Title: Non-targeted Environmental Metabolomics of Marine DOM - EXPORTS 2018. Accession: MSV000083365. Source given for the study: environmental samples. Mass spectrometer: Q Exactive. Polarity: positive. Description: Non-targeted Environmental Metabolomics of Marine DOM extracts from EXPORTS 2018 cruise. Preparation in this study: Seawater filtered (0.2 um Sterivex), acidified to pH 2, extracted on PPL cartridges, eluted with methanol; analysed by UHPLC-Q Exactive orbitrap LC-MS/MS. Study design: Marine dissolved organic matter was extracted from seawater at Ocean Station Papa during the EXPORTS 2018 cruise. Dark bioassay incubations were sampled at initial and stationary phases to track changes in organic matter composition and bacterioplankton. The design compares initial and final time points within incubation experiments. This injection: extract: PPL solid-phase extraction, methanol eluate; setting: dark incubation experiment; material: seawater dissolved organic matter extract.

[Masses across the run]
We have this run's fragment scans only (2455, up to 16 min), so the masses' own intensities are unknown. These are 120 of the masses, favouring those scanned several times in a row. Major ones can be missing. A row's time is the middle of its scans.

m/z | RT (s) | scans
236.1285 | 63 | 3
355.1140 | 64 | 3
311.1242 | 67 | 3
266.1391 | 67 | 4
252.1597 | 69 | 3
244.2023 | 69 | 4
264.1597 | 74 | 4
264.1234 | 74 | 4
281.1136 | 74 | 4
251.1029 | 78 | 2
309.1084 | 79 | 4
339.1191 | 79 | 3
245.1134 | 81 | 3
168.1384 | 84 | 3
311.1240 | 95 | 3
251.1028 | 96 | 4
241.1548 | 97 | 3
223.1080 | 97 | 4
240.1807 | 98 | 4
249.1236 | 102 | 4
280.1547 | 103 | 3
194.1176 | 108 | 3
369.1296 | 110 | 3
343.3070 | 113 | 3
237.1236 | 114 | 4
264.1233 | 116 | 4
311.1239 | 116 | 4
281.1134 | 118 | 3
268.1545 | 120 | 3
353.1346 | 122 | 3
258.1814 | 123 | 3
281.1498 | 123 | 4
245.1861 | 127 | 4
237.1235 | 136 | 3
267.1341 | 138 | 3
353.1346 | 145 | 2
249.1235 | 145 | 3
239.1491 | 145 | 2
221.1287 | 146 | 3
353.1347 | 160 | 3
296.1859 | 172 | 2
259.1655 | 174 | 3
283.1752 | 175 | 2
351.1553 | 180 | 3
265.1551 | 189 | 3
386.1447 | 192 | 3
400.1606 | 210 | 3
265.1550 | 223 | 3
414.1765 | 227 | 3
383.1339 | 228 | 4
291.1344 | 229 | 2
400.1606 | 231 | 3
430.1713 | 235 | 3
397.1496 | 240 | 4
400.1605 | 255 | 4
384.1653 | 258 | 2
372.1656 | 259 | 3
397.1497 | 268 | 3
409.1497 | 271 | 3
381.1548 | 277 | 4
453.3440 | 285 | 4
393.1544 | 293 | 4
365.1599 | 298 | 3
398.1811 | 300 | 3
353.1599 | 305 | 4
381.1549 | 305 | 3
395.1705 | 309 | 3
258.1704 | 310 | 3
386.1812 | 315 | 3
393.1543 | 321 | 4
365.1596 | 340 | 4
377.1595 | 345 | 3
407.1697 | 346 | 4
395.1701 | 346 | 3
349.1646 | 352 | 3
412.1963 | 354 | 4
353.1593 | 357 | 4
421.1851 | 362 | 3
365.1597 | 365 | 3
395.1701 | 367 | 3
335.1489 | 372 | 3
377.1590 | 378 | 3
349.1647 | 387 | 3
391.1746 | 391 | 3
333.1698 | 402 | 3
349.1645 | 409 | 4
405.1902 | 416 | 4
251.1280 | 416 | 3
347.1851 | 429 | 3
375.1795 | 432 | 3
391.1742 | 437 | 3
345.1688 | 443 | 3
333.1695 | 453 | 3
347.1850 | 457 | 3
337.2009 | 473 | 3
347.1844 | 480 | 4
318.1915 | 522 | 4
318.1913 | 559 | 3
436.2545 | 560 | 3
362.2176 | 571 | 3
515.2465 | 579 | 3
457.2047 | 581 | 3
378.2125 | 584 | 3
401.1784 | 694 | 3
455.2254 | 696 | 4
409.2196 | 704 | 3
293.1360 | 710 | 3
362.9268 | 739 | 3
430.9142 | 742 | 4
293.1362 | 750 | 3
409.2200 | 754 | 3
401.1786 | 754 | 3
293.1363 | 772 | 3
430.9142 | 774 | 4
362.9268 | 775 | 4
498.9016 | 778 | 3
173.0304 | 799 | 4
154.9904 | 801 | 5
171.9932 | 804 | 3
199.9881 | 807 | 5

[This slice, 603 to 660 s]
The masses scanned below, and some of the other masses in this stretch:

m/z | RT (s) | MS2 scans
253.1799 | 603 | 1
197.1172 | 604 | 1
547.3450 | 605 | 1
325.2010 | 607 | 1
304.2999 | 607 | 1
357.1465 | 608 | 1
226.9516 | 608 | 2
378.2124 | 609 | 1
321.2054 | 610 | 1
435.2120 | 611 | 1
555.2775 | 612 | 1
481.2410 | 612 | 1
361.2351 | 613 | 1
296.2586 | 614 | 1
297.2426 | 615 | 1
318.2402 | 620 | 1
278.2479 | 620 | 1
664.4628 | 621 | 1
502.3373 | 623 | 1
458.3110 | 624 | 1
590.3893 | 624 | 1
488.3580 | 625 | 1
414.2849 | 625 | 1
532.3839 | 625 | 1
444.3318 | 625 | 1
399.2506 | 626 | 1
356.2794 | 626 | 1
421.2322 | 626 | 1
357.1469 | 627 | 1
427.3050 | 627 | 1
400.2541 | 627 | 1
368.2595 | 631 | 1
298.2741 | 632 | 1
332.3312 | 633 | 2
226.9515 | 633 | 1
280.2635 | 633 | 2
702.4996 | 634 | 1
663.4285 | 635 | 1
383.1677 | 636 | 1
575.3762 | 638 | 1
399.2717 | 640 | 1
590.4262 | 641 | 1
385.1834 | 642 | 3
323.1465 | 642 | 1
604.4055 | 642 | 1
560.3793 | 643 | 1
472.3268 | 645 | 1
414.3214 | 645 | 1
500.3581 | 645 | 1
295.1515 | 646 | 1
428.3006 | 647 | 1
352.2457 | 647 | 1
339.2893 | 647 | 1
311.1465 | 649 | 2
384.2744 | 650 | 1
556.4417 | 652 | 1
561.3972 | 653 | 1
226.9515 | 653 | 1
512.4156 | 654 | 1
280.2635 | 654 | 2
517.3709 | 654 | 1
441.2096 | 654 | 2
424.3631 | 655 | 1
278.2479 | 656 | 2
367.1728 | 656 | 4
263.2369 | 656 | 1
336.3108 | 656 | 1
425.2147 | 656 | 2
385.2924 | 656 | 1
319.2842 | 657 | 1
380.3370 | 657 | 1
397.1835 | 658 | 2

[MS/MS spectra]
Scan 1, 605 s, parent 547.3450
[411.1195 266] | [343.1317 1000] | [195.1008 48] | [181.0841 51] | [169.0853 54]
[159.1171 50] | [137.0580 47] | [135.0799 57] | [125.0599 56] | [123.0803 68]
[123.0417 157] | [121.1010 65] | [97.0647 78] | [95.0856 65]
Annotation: Ion formula C26H52NaO10+; adduct and structure open. Another ion of the same compound would help confirm this. Some main peaks are unassigned, so the spectrum may be mixed.

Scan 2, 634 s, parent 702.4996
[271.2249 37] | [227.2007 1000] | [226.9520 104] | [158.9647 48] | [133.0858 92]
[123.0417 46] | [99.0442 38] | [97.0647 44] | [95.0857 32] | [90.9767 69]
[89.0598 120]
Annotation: Tentatively CCCCCCCCCCCC(=O)OCCOCCOCCOCCOCCOCCOCCOCCOCCOCCOCCO or a related isomer (C34H68O13, [M+NH4]+). (p = 0.60).
Peak assignments: 227.2007 C14H27O2+; 133.0858 C6H13O3+; 97.0647 C6H9O+; 89.0598 C4H9O2+

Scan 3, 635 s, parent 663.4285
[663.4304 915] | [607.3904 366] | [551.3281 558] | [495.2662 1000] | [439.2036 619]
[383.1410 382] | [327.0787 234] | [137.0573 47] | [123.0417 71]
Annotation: Tentative composition C32H64NaO12+. Another ion of the same compound would help confirm this. Some main peaks are unassigned, so the spectrum may be mixed.

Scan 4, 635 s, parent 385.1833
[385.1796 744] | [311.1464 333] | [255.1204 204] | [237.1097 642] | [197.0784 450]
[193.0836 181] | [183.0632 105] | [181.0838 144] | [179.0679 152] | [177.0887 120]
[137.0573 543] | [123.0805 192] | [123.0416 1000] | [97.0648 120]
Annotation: Candidate ion formulas, none certain: C17H30NaO8+ 0.22. Low-mass fragments fit 97.0648 C6H9O+.

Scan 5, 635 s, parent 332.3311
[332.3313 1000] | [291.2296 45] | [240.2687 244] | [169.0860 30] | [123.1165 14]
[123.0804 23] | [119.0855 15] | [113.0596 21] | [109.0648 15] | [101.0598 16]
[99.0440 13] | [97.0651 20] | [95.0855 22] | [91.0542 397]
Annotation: [M]+ of C23H42N; probably Benzyl-dimethyl-tetradecylammonium, CCCCCCCCCCCCCC[N+](C)(C)Cc1ccccc1 or a near isomer. (p = 0.78).
Peak assignments: 332.3313 precursor; 240.2687 C16H34N+ (C7H8 lost); 95.0855 C7H11+; 91.0542 C7H7+

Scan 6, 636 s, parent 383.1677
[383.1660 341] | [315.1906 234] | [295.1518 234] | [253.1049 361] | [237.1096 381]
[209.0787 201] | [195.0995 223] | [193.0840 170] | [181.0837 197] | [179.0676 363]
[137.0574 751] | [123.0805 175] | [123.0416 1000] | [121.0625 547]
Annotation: Ion C17H28NaO8+, likely [M+Na]+ of C17H28O8; structure open. (p = 0.83).
Peak assignments: 383.1660 precursor; 295.1518 C14H24NaO5+ (C3H4O3 lost); 253.1049 C11H18NaO5+ (C6H10O3 lost); 237.1096 C11H18NaO4+ (C6H10O4 lost); 209.0787 C9H14NaO4+ (C8H14O4 lost); 195.0995 C9H16NaO3+ (C8H12O5 lost); 193.0840 C9H14NaO3+ (C8H14O5 lost); 181.0837 C8H14NaO3+; 179.0676 C8H12NaO3+; 137.0574 C6H10NaO2+; 123.0416 C5H8NaO2+; 121.0625 C6H10NaO+

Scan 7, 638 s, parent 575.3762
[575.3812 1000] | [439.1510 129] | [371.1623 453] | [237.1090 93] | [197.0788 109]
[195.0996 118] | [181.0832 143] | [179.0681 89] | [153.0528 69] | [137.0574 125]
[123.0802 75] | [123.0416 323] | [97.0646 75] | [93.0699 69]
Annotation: Low-mass fragments fit 97.0646 C6H9O+, 93.0699 C7H9+.

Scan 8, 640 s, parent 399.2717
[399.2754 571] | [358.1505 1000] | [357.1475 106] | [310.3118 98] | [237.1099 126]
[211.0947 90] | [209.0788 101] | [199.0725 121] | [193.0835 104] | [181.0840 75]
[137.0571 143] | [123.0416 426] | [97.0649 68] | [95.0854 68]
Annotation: Low-mass fragments fit 97.0649 C6H9O+, 95.0854 C7H11+.

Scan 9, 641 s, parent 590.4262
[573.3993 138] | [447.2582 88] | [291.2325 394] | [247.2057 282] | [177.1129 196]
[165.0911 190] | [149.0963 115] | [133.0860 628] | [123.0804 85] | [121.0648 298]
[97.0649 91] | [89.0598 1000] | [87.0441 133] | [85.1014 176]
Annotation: Tentatively CCCCCCCCCc1ccc(OCCOCCOCCOCCOCCOCCOCCOCCO)cc1 or a related isomer (C31H56O9, [M+NH4]+). (p = 0.52).
Peak assignments: 573.3993 C31H57O9+ (NH3 lost); 447.2582 C22H39O9+ (C9H21N lost); 291.2325 C19H31O2+; 247.2057 C17H27O+; 165.0911 C10H13O2+; 149.0963 C10H13O+; 121.0648 C8H9O+; 97.0649 C6H9O+; 87.0441 C4H7O2+; 85.1014 C6H13+
Possible structures for C31H56O9 [M+NH4]+ (probability): CCCCCCCCCc1ccc(OCCOCCOCCOCCOCCOCCOCCOCCO)cc1: 30%; CCCCCCC(C)(C)c1ccc(OCCOCCOCCOCCOCCOCCOCCOCCO)cc1: 20%; none of these: 50%

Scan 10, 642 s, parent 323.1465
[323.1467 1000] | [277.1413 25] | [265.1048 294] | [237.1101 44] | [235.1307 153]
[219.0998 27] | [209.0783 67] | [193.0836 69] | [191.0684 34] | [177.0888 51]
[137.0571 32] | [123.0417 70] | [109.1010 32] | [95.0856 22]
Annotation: Ion C15H24NaO6+, likely [M+Na]+ of C15H24O6; structure open. (p = 0.88).
Peak assignments: 323.1467 precursor; 277.1413 C14H22NaO4+ (CH2O2 lost); 265.1048 C12H18NaO5+ (C3H6O lost); 237.1101 C11H18NaO4+ (C4H6O2 lost); 235.1307 C12H20NaO3+ (C3H4O3 lost); 219.0998 C11H16NaO3+ (C4H8O3 lost); 209.0783 C9H14NaO4+ (C6H10O2 lost); 193.0836 C9H14NaO3+ (C6H10O3 lost); 191.0684 C9H12NaO3+ (C6H12O3 lost); 177.0888 C9H14NaO2+ (C6H10O4 lost); 137.0571 C6H10NaO2+ (C9H14O4 lost); 123.0417 C5H8NaO2+; 109.1010 C8H13+; 95.0856 C7H11+

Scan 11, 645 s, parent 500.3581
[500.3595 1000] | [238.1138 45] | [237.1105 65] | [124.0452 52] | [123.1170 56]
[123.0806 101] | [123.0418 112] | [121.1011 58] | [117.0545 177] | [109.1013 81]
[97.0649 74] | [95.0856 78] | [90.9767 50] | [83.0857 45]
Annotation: Tentative composition C27H50NO7+. This spectrum alone may not be enough to confirm it. (p = 0.56).
Peak assignments: 500.3595 precursor; 123.1170 C9H15+; 121.1011 C9H13+; 117.0545 C5H9O3+; 109.1013 C8H13+; 97.0649 C6H9O+; 95.0856 C7H11+; 83.0857 C6H11+

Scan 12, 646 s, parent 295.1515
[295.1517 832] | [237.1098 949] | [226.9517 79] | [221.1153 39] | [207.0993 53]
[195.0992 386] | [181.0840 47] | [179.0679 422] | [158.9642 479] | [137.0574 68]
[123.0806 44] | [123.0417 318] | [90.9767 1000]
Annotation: Tentative composition C14H24NaO5+. (p = 0.58).
Peak assignments: 295.1517 precursor; 237.1098 C11H18NaO4+ (C3H6O lost); 207.0993 C10H16NaO3+ (C4H8O2 lost); 195.0992 C9H16NaO3+ (C5H8O2 lost); 181.0840 C8H14NaO3+ (C6H10O2 lost); 179.0679 C8H12NaO3+ (C6H12O2 lost); 137.0574 C6H10NaO2+ (C8H14O3 lost); 123.0417 C5H8NaO2+ (C9H16O3 lost)

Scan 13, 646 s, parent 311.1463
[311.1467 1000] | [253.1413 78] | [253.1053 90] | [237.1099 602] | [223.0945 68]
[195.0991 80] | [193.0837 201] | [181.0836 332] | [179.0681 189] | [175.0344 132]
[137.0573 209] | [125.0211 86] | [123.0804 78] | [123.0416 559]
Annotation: Ion C14H24NaO6+, likely [M+Na]+ of C14H24O6; structure open. (p = 0.87).
Peak assignments: 311.1467 precursor; 253.1413 C12H22NaO4+ (C2H2O2 lost); 253.1053 C11H18NaO5+ (C3H6O lost); 237.1099 C11H18NaO4+ (C3H6O2 lost); 223.0945 C10H16NaO4+ (C4H8O2 lost); 195.0991 C9H16NaO3+ (C5H8O3 lost); 193.0837 C9H14NaO3+ (C5H10O3 lost); 181.0836 C8H14NaO3+ (C6H10O3 lost); 179.0681 C8H12NaO3+ (C6H12O3 lost); 137.0573 C6H10NaO2+ (C8H14O4 lost); 125.0211 C4H6NaO3+ (C10H18O3 lost); 123.0416 C5H8NaO2+ (C9H16O4 lost)

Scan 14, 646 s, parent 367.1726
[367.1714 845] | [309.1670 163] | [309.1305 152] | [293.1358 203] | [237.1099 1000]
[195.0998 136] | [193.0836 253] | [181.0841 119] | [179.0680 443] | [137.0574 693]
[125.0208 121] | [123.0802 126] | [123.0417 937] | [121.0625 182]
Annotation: Ion C17H28NaO7+, likely [M+Na]+ of C17H28O7; structure open. (p = 0.84).
Peak assignments: 367.1714 precursor; 309.1670 C15H26NaO5+ (C2H2O2 lost); 309.1305 C14H22NaO6+ (C3H6O lost); 293.1358 C14H22NaO5+ (C3H6O2 lost); 237.1099 C11H18NaO4+ (C6H10O3 lost); 195.0998 C9H16NaO3+ (C8H12O4 lost); 193.0836 C9H14NaO3+ (C8H14O4 lost); 181.0841 C8H14NaO3+ (C9H14O4 lost); 179.0680 C8H12NaO3+ (C9H16O4 lost); 137.0574 C6H10NaO2+; 125.0208 C4H6NaO3+; 123.0417 C5H8NaO2+; 121.0625 C6H10NaO+

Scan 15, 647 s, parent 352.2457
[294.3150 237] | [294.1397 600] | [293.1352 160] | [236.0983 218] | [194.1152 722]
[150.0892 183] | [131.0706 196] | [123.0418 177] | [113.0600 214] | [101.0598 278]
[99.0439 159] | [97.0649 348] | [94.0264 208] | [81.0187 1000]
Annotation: Tentative composition C18H35NNaO4+. (p = 0.67).
Peak assignments: 194.1152 C9H17NNaO2+ (C9H18O2 lost); 150.0892 C7H13NNaO+; 131.0706 C6H11O3+; 123.0418 C5H8NaO2+; 113.0600 C6H9O2+; 101.0598 C5H9O2+; 99.0439 C5H7O2+; 97.0649 C6H9O+; 94.0264 C3H5NNaO+

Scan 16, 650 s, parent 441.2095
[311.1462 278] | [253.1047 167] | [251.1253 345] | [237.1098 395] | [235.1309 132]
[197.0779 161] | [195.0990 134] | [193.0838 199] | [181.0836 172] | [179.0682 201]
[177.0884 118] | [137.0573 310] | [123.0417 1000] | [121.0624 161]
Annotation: Ion C20H34NaO9+, likely [M+Na]+ of C20H34O9; structure open. (p = 0.87).
Peak assignments: 311.1462 C14H24NaO6+ (C6H10O3 lost); 253.1047 C11H18NaO5+ (C9H16O4 lost); 251.1253 C12H20NaO4+ (C8H14O5 lost); 237.1098 C11H18NaO4+; 235.1309 C12H20NaO3+; 197.0779 C8H14NaO4+; 195.0990 C9H16NaO3+; 193.0838 C9H14NaO3+; 181.0836 C8H14NaO3+; 179.0682 C8H12NaO3+; 177.0884 C9H14NaO2+; 137.0573 C6H10NaO2+; 123.0417 C5H8NaO2+; 121.0624 C6H10NaO+

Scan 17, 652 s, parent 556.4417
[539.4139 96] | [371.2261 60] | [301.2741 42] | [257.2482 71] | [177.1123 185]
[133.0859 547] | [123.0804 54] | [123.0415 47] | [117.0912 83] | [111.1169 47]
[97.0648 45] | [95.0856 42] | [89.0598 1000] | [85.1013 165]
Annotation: Tentatively Octaethylene glycol monododecyl ether, CCCCCCCCCCCCOCCOCCOCCOCCOCCOCCOCCOCCO or a related isomer (C28H58O9, [M+NH4]+). (p = 0.57).
Peak assignments: 539.4139 C28H59O9+ (NH3 lost); 301.2741 C18H37O3+; 257.2482 C16H33O2+; 177.1123 C8H17O4+; 133.0859 C6H13O3+; 117.0912 C6H13O2+; 111.1169 C8H15+; 97.0648 C6H9O+; 95.0856 C7H11+; 89.0598 C4H9O2+; 85.1013 C6H13+

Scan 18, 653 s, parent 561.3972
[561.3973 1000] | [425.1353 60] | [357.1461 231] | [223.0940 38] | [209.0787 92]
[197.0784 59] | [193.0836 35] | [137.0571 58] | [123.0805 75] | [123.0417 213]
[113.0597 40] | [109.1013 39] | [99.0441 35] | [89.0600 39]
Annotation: Comes out with scan 17, and the two masses fit one molecule, C28H58O9, as [M+NH4]+ there and [M+Na]+ here. That would make the ion C28H58NaO9+.
Peak assignments: 561.3973 precursor; 113.0597 C6H9O2+; 109.1013 C8H13+; 99.0441 C5H7O2+; 89.0600 C4H9O2+

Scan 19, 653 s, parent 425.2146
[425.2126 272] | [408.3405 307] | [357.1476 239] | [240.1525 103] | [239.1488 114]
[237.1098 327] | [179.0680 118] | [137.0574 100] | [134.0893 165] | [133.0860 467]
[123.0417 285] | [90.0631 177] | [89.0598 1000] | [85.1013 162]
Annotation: Ion C20H34NaO8+, likely [M+Na]+ of C20H34O8; structure open. (p = 0.88).
Peak assignments: 425.2126 precursor; 239.1488 C10H23O6+ (C10H11NaO2 lost); 237.1098 C11H18NaO4+ (C9H16O4 lost); 179.0680 C8H12NaO3+; 137.0574 C6H10NaO2+; 133.0860 C6H13O3+; 123.0417 C5H8NaO2+; 89.0598 C4H9O2+; 85.1013 C6H13+

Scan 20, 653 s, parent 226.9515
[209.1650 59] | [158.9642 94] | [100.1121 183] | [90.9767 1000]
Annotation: Likely salt cluster ion. (p = 0.80)

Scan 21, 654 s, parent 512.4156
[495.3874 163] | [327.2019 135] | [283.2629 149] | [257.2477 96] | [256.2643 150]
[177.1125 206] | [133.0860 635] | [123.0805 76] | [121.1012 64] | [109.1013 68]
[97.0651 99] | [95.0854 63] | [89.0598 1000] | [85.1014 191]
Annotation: Tentatively Dodecylheptaglycol, CCCCCCCCCCCCOCCOCCOCCOCCOCCOCCOCCO or a related isomer (C26H54O8, [M+NH4]+). (p = 0.67).
Peak assignments: 327.2019 C14H31O8+ (C12H27N lost); 257.2477 C16H33O2+; 256.2643 C16H34NO+; 177.1125 C8H17O4+; 133.0860 C6H13O3+; 121.1012 C9H13+; 109.1013 C8H13+; 97.0651 C6H9O+; 95.0854 C7H11+; 89.0598 C4H9O2+; 85.1014 C6H13+

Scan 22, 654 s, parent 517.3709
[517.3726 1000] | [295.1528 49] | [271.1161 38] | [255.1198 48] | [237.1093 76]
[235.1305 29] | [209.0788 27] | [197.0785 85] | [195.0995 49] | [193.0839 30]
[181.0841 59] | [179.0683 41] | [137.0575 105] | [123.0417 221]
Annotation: Appears at about the same time as scan 21, and the two masses fit one molecule, C26H54O8, as [M+NH4]+ there and [M+Na]+ here. So this ion is probably C26H54NaO8+.

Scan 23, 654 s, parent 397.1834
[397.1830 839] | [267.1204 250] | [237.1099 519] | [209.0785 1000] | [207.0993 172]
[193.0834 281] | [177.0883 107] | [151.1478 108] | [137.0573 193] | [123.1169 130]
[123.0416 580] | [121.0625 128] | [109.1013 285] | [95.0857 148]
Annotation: Ion C18H30NaO8+, likely [M+Na]+ of C18H30O8; structure open. (p = 0.90).
Peak assignments: 397.1830 precursor; 267.1204 C12H20NaO5+ (C6H10O3 lost); 237.1099 C11H18NaO4+ (C7H12O4 lost); 209.0785 C9H14NaO4+ (C9H16O4 lost); 207.0993 C10H16NaO3+ (C8H14O5 lost); 193.0834 C9H14NaO3+; 177.0883 C9H14NaO2+; 151.1478 C11H19+; 137.0573 C6H10NaO2+; 123.1169 C9H15+; 123.0416 C5H8NaO2+; 121.0625 C6H10NaO+; 109.1013 C8H13+; 95.0857 C7H11+

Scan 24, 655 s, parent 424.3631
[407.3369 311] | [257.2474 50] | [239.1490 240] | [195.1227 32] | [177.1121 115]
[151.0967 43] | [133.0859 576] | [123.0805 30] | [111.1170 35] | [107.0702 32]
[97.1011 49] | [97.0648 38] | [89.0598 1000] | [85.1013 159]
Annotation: [M+NH4]+ of C22H46O6; probably Laureth-5, CCCCCCCCCCCCOCCOCCOCCOCCOCCO or a near isomer. (p = 0.82). Likely class: Organooxygen compounds.
Peak assignments: 407.3369 C22H47O6+ (NH3 lost); 239.1490 C10H23O6+ (C12H27N lost); 151.0967 C6H15O4+; 97.1011 C7H13+; 85.1013 C6H13+

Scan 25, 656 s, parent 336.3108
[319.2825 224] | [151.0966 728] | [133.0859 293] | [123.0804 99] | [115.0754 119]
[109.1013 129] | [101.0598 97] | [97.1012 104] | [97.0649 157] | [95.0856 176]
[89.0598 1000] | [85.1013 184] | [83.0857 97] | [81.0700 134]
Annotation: [M+NH4]+ of C18H38O4; probably Triethylene Glycol Monododecyl Ether, CCCCCCCCCCCCOCCOCCOCCO or a near isomer. This scan alone may not settle the call. (p = 0.73).
Peak assignments: 151.0966 C6H15O4+ (C12H27N lost); 115.0754 C6H11O2+; 109.1013 C8H13+; 101.0598 C5H9O2+; 97.1012 C7H13+; 97.0649 C6H9O+; 95.0856 C7H11+; 85.1013 C6H13+; 83.0857 C6H11+; 81.0700 C6H9+

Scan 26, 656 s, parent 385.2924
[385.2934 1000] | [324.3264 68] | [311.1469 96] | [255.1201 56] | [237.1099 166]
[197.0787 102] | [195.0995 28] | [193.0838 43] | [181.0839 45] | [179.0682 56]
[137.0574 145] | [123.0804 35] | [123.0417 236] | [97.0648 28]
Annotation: [M+Na]+ of C20H42O5; probably 3,6,9,12-Tetraoxatetracosan-1-ol, CCCCCCCCCCCCOCCOCCOCCOCCO or a near isomer. Another ion of the same compound would help confirm this. (p = 0.73).
Peak assignments: 385.2934 precursor; 97.0648 C6H9O+

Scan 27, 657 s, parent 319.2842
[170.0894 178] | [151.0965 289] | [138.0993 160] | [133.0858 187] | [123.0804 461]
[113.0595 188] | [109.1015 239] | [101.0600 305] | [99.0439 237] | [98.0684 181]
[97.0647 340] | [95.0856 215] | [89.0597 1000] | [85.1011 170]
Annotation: Elutes with scan 25, and the two masses fit one molecule, C18H38O4, as [M+NH4]+ there and [M+H]+ here. Tentatively Triethylene Glycol Monododecyl Ether, CCCCCCCCCCCCOCCOCCOCCO or a related isomer (C18H38O4, [M+H]+). (p = 0.54).
Peak assignments: 151.0965 C6H15O4+ (C12H24 lost); 113.0595 C6H9O2+; 109.1015 C8H13+; 101.0600 C5H9O2+; 99.0439 C5H7O2+; 97.0647 C6H9O+; 95.0856 C7H11+; 85.1011 C6H13+

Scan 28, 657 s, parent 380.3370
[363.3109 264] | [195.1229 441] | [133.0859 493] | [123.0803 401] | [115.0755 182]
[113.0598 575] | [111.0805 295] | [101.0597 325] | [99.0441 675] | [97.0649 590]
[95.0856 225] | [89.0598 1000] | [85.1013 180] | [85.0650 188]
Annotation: Elutes with scan 26, and the two masses fit one molecule, C20H42O5, as [M+Na]+ there and [M+NH4]+ here. [M+NH4]+ of C20H42O5; probably 3,6,9,12-Tetraoxatetracosan-1-ol, CCCCCCCCCCCCOCCOCCOCCOCCO or a near isomer. (p = 0.78).
Peak assignments: 363.3109 C20H43O5+ (NH3 lost); 195.1229 C8H19O5+ (C12H27N lost); 115.0755 C6H11O2+; 113.0598 C6H9O2+; 111.0805 C7H11O+; 101.0597 C5H9O2+; 99.0441 C5H7O2+; 97.0649 C6H9O+; 95.0856 C7H11+; 85.1013 C6H13+; 85.0650 C5H9O+
Possible structures for C20H42O5 [M+NH4]+ (probability): 3,6,9,12-Tetraoxatetracosan-1-ol, CCCCCCCCCCCCOCCOCCOCCOCCO: 35%; none of these: 65%

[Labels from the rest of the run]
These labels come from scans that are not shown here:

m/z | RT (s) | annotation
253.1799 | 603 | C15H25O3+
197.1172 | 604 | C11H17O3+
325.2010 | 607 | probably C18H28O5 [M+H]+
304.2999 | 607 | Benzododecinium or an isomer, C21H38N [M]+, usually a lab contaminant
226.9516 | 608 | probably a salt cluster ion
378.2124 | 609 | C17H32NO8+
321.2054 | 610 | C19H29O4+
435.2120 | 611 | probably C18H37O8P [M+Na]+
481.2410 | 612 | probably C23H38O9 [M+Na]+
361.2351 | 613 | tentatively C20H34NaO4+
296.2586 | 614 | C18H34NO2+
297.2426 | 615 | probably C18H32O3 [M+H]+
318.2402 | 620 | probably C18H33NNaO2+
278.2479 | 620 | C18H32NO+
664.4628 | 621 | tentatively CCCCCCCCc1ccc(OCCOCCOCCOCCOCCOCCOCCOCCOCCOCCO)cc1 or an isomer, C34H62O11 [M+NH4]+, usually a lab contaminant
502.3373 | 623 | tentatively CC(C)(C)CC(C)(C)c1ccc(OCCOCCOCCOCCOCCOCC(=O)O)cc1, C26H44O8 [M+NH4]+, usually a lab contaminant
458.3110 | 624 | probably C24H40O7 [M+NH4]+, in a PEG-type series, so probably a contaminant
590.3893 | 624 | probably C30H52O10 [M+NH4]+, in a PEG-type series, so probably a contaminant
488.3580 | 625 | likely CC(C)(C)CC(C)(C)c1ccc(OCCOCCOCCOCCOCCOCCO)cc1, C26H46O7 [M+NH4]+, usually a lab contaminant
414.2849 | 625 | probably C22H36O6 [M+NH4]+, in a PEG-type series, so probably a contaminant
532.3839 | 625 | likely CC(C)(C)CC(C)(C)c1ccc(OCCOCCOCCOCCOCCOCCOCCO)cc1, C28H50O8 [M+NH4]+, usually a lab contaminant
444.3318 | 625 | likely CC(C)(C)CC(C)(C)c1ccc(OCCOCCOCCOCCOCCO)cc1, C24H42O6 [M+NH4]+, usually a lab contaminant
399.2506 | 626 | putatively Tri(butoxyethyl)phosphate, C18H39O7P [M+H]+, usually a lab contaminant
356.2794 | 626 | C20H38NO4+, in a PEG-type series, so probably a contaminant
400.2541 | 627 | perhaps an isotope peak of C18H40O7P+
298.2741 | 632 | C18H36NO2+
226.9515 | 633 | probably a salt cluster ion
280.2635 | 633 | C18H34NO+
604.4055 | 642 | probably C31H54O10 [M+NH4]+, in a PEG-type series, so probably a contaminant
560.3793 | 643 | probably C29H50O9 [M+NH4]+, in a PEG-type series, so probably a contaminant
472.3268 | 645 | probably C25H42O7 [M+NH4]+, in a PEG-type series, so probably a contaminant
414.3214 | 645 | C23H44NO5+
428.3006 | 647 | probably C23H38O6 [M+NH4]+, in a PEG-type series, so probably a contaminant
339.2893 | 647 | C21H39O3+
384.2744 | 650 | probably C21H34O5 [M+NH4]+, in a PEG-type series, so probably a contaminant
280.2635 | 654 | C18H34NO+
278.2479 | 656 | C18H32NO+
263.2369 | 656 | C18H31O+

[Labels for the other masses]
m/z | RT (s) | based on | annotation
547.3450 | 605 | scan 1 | probably C26H52NaO10+ (the spectrum may be mixed)
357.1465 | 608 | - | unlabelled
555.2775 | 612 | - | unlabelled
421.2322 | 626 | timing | probably [M+Na]+ of the molecule that gives 399.2506 (putatively Tri(butoxyethyl)phosphate), usually a lab contaminant
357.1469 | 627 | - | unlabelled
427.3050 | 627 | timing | probably [M+H]+ of the molecule that gives 444.3318 (likely CC(C)(C)CC(C)(C)c1ccc(OCCOCCOCCOCCOCCO)cc1), usually a lab contaminant
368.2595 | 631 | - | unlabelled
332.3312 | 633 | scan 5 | likely Benzyl-dimethyl-tetradecylammonium or an isomer, C23H42N [M]+, usually a lab contaminant
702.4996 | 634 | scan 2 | tentatively CCCCCCCCCCCC(=O)OCCOCCOCCOCCOCCOCCOCCOCCOCCOCCOCCO or an isomer, C34H68O13 [M+NH4]+, usually a lab contaminant
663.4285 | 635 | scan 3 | tentatively C32H64NaO12+ (the spectrum may be mixed)
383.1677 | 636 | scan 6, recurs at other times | probably C17H28O8 [M+Na]+ (perhaps background, or a peak's tail)
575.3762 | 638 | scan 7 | unlabelled
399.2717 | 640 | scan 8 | unlabelled
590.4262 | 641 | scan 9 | tentatively CCCCCCCCCc1ccc(OCCOCCOCCOCCOCCOCCOCCOCCO)cc1 or an isomer, C31H56O9 [M+NH4]+, usually a lab contaminant
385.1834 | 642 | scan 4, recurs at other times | unlabelled (perhaps background, or a peak's tail)
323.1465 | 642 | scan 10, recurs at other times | probably C15H24O6 [M+Na]+ (perhaps background, or a peak's tail)
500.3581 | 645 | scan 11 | tentatively C27H50NO7+
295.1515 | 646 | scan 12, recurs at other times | tentatively C14H24NaO5+ (perhaps background, or a peak's tail)
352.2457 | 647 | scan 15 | tentatively C18H35NNaO4+
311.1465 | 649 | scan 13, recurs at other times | probably C14H24O6 [M+Na]+ (perhaps background, or a peak's tail)
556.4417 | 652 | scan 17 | tentatively Octaethylene glycol monododecyl ether or an isomer, C28H58O9 [M+NH4]+, usually a lab contaminant
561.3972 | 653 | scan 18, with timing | probably [M+Na]+ of the molecule that gives 556.4417 (tentatively Octaethylene glycol monododecyl ether or an isomer), usually a lab contaminant
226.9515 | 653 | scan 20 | probably a salt cluster ion
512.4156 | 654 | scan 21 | tentatively Dodecylheptaglycol or an isomer, C26H54O8 [M+NH4]+, usually a lab contaminant
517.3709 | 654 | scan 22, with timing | probably [M+Na]+ of the molecule that gives 512.4156 (tentatively Dodecylheptaglycol or an isomer), usually a lab contaminant
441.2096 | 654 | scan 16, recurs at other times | probably C20H34O9 [M+Na]+ (perhaps background, or a peak's tail)
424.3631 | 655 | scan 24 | likely Laureth-5 or an isomer, C22H46O6 [M+NH4]+, usually a lab contaminant
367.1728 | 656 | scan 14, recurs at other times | probably C17H28O7 [M+Na]+ (perhaps background, or a peak's tail)
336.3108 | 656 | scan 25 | likely Triethylene Glycol Monododecyl Ether or an isomer, C18H38O4 [M+NH4]+, usually a lab contaminant
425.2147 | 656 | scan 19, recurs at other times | probably C20H34O8 [M+Na]+ (perhaps background, or a peak's tail)
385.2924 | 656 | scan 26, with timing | probably [M+Na]+ of the molecule that gives 380.3370 (likely 3,6,9,12-Tetraoxatetracosan-1-ol or an isomer), usually a lab contaminant
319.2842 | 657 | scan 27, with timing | probably [M+H]+ of the molecule that gives 336.3108 (likely Triethylene Glycol Monododecyl Ether or an isomer), usually a lab contaminant
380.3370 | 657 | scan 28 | likely 3,6,9,12-Tetraoxatetracosan-1-ol or an isomer, C20H42O5 [M+NH4]+, usually a lab contaminant
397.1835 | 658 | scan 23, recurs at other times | probably C18H30O8 [M+Na]+ (perhaps background, or a peak's tail)

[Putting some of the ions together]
- At 625 s, 2 masses probably come from one molecule, likely CC(C)(C)CC(C)(C)c1ccc(OCCOCCOCCOCCOCCO)cc1 (C24H42O6), usually a lab contaminant: 444.3318 [M+NH4]+ and 427.3050 [M+H]+.
- At 626 s, 2 masses probably come from one molecule, putatively Tri(butoxyethyl)phosphate (C18H39O7P), usually a lab contaminant: 399.2506 [M+H]+ and 421.2322 [M+Na]+.
- At 652 s, 2 masses probably come from one molecule, tentatively Octaethylene glycol monododecyl ether or an isomer (C28H58O9), usually a lab contaminant: 556.4417 [M+NH4]+ and 561.3972 [M+Na]+.
- At 654 s, 2 masses probably come from one molecule, tentatively Dodecylheptaglycol or an isomer (C26H54O8), usually a lab contaminant: 512.4156 [M+NH4]+ and 517.3709 [M+Na]+.
- At 656 s, 2 masses probably come from one molecule, likely Triethylene Glycol Monododecyl Ether or an isomer (C18H38O4), usually a lab contaminant: 336.3108 [M+NH4]+ and 319.2842 [M+H]+.
- At 657 s, 2 masses probably come from one molecule, likely 3,6,9,12-Tetraoxatetracosan-1-ol or an isomer (C20H42O5), usually a lab contaminant: 380.3370 [M+NH4]+ and 385.2924 [M+Na]+.